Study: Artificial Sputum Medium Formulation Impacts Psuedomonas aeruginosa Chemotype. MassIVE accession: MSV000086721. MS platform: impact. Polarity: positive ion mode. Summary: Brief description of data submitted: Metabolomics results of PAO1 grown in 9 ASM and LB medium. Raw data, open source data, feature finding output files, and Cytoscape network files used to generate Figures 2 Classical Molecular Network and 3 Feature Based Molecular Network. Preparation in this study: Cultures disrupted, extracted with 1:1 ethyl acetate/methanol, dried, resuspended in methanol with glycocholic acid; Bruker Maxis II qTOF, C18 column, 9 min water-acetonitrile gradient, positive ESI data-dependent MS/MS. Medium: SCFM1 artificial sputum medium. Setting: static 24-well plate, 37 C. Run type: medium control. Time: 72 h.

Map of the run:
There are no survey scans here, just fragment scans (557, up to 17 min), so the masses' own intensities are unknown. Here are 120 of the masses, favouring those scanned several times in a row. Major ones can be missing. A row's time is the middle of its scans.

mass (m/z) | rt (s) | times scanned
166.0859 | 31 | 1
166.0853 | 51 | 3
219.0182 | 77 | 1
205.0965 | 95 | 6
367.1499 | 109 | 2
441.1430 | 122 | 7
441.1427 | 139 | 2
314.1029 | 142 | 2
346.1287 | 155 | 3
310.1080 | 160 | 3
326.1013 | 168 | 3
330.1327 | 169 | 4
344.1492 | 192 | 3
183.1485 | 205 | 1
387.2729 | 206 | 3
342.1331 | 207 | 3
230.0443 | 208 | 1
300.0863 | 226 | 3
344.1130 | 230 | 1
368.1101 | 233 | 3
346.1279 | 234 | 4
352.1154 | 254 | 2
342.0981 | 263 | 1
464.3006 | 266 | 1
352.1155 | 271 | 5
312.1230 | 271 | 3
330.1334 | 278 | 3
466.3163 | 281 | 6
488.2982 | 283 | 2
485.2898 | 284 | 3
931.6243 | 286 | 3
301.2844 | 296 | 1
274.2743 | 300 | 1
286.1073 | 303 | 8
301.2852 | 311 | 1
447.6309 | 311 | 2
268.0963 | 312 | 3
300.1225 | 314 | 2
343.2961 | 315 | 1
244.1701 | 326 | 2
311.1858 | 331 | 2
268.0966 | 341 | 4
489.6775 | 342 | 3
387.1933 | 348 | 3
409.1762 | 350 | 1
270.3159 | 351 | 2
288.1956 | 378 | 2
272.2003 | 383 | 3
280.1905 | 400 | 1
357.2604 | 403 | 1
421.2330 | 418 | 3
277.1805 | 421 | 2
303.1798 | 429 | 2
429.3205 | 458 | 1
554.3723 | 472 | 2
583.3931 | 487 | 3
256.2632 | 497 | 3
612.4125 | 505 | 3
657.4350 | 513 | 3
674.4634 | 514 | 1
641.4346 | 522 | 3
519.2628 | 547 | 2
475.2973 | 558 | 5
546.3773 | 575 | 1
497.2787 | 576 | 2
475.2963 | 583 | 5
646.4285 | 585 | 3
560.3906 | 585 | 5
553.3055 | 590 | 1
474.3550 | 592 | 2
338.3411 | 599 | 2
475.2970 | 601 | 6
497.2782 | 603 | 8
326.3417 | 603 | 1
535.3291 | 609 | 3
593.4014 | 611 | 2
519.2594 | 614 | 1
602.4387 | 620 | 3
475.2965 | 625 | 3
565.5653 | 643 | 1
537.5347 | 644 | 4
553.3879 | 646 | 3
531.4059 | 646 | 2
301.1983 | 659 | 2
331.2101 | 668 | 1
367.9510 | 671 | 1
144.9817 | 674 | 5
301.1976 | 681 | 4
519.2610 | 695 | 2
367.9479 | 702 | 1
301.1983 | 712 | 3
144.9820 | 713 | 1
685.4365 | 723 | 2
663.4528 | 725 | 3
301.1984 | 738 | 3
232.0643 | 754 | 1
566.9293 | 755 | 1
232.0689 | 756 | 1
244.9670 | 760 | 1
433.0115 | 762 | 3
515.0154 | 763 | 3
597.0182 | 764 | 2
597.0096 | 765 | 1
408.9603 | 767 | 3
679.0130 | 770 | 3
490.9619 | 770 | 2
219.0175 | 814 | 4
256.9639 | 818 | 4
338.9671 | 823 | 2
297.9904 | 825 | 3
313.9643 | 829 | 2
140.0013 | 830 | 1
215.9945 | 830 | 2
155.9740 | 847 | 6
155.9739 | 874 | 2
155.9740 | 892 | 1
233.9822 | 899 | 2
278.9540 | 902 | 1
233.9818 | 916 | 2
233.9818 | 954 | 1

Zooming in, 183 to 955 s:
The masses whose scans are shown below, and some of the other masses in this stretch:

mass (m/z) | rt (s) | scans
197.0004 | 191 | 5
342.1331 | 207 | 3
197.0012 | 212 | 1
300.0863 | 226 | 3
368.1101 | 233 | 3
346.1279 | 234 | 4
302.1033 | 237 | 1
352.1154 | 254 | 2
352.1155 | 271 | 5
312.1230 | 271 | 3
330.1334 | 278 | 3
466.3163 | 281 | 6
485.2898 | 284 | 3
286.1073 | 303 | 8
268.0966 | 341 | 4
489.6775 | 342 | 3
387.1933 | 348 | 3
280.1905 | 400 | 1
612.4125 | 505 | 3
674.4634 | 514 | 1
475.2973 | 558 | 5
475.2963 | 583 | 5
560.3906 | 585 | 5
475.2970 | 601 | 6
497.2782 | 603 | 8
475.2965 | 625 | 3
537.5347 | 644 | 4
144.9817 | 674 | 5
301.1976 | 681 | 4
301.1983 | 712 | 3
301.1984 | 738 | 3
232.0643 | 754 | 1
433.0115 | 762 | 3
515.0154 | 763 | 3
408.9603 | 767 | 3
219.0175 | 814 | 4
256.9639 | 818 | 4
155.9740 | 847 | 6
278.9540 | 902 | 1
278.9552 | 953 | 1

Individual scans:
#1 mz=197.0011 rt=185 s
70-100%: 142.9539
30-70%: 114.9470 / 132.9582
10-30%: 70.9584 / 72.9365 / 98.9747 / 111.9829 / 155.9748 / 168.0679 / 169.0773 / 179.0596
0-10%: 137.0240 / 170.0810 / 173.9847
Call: Likely inorganic or metal-containing ion. Estimated probability 0.80.

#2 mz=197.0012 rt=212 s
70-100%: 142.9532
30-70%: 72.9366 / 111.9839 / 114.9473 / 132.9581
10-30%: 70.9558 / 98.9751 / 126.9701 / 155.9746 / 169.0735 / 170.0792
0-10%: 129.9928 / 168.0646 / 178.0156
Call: Likely inorganic or metal-containing ion. Estimated probability 0.80.

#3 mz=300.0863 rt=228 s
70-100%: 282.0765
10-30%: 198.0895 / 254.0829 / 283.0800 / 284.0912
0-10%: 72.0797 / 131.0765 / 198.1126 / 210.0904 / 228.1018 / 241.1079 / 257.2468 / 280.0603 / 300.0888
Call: Fragments: 282.0765 C16H12NO4+, 228.1018 C14H14NO2+, 210.0904 C14H12NO+, 198.0895 C13H12NO+. Likely formula C16H13NO5 ([M+H]+, ion C16H14NO5+). Estimated probability 0.82.

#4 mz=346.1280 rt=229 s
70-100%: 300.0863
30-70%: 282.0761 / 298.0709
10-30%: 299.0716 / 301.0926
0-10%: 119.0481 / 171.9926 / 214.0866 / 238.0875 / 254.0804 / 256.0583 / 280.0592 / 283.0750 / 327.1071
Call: Peaks explained: 300.0863 C16H14NO5+, 298.0709 C16H12NO5+, 282.0761 C16H12NO4+, 280.0592 C16H10NO4+, 256.0583 C14H10NO4+, 254.0804 C15H12NO3+. Likely formula C18H19NO6 ([M+H]+, ion C18H20NO6+). Estimated probability 0.81.

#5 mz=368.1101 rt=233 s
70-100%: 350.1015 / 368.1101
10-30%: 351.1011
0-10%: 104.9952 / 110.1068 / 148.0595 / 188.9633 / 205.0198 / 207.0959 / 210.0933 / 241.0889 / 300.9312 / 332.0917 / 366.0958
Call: Appears at about the same time as scan 4, and the two masses fit one molecule, C18H19NO6, as [M+H]+ there and [M+Na]+ here. The ion is then C18H19NNaO6+.

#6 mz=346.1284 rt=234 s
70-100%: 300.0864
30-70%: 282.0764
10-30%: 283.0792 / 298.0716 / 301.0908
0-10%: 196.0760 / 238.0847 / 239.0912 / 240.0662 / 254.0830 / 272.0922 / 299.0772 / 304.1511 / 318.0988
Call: Fragments: 300.0864 C16H14NO5+, 298.0716 C16H12NO5+, 282.0764 C16H12NO4+. Likely formula C18H19NO6 ([M+H]+, ion C18H20NO6+). Estimated probability 0.85.

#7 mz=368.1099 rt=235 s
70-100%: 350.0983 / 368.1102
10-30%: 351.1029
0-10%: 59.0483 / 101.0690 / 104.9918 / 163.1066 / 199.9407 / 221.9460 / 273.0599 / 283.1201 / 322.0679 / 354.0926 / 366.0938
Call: Elutes with scan 4, and the two masses fit one molecule, C18H19NO6, as [M+H]+ there and [M+Na]+ here. That would make the ion C18H19NNaO6+.

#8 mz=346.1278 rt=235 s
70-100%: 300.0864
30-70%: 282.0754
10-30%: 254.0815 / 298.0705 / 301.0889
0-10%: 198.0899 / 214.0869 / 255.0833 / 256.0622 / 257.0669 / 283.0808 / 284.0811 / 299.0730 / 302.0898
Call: Assigned product ions: 300.0864 C16H14NO5+, 282.0754 C16H12NO4+. Likely formula C18H19NO6 ([M+H]+, ion C18H20NO6+). Estimated probability 0.84.

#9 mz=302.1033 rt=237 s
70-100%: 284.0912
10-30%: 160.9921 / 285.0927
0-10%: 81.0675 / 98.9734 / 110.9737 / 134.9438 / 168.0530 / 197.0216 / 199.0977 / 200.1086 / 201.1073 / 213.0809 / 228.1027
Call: Best ion formula, uncertain: C16H16NO5+. This scan alone may not settle the call. Estimated probability 0.78.

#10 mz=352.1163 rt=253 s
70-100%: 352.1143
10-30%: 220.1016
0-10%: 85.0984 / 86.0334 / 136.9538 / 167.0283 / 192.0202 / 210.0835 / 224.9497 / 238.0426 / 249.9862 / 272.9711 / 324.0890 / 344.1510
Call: Best ion formula, uncertain: C18H19NNaO5+. This scan alone may not settle the call.

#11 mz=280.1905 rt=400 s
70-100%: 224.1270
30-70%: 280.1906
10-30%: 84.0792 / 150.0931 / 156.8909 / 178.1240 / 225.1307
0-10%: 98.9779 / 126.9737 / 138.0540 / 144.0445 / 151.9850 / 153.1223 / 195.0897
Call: Peaks explained: 224.1270 C12H18NO3+, 144.0445 C9H6NO+, 138.0540 C7H8NO2+. Likely formula C16H25NO3 ([M+H]+, ion C16H26NO3+). Estimated probability 0.79.

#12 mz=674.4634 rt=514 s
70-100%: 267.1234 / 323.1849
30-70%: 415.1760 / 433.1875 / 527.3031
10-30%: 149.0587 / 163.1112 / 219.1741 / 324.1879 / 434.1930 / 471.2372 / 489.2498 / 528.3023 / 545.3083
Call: Peaks explained: 323.1849 C18H27O5+, 267.1234 C14H19O5+. [M+NH4]+ of C39H60O8, probably CC(C)(C)c1cc(CCC(=O)OCC(CO)(CO)COC(=O)CCc2cc(C(C)(C)C)c(O)c(C(C)(C)C)c2)cc(C(C)(C)C)c1O. Estimated probability 0.77.
Ranked candidates for C39H60O8 [M+NH4]+: CC(C)(C)c1cc(CCC(=O)OCC(CO)(CO)COC(=O)CCc2cc(C(C)(C)C)c(O)c(C(C)(C)C)c2)cc(C(C)(C)C)c1O 0.77 | something else 0.23

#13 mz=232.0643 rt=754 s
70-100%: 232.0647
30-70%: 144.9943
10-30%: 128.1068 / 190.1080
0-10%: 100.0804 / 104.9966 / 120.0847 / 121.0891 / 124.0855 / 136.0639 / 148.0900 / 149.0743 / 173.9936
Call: Candidate ion formulas, none certain: C9H14NO4S+, score 0.26.

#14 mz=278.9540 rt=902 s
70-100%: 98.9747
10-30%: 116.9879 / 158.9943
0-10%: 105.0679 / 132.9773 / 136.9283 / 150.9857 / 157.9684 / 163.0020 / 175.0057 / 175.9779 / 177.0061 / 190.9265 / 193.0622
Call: Likely inorganic or metal-containing ion. Estimated probability 0.80.

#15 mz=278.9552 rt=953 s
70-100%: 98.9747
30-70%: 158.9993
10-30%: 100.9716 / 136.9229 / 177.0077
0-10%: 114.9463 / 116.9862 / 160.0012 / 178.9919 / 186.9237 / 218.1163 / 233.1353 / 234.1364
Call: Likely inorganic or metal-containing ion. Estimated probability 0.80.

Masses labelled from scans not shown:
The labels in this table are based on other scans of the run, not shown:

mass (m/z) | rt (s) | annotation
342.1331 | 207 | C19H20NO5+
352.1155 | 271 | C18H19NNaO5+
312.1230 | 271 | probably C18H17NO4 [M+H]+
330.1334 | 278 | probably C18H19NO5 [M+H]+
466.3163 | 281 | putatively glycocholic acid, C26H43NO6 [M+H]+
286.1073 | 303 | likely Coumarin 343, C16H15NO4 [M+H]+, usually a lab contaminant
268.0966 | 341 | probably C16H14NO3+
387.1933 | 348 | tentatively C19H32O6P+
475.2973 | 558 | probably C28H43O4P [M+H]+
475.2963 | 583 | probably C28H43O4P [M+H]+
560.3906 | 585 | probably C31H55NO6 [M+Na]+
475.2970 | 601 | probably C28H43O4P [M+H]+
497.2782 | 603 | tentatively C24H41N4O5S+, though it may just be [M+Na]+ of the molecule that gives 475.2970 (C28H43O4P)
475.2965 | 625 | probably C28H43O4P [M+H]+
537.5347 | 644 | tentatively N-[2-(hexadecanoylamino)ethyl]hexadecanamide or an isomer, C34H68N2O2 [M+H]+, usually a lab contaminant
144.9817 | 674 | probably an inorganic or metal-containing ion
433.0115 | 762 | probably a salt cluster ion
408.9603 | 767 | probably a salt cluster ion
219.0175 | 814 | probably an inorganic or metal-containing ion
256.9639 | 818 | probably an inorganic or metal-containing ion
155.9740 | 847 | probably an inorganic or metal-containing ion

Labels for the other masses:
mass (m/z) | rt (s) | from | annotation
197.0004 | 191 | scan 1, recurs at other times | probably an inorganic or metal-containing ion (perhaps background, or a peak's tail)
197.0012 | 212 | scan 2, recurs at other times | probably an inorganic or metal-containing ion (perhaps background, or a peak's tail)
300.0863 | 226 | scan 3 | probably C16H13NO5 [M+H]+
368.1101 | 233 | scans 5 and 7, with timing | probably [M+Na]+ of the molecule that gives 346.1279 (C18H19NO6)
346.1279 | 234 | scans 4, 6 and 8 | probably C18H19NO6 [M+H]+
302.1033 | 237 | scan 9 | tentatively C16H16NO5+
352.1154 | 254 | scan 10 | tentatively C18H19NNaO5+
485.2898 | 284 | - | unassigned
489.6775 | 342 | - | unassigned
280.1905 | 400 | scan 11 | probably C16H25NO3 [M+H]+
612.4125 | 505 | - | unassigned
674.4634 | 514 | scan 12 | likely CC(C)(C)c1cc(CCC(=O)OCC(CO)(CO)COC(=O)CCc2cc(C(C)(C)C)c(O)c(C(C)(C)C)c2)cc(C(C)(C)C)c1O, C39H60O8 [M+NH4]+, usually a lab contaminant
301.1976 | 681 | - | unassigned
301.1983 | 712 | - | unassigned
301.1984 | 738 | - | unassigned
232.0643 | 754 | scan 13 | unassigned
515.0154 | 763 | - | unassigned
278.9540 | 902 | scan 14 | probably an inorganic or metal-containing ion
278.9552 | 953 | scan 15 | probably an inorganic or metal-containing ion

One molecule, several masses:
- At 234 s, 2 masses probably come from one molecule, C18H19NO6: 346.1279 [M+H]+ and 368.1101 [M+Na]+.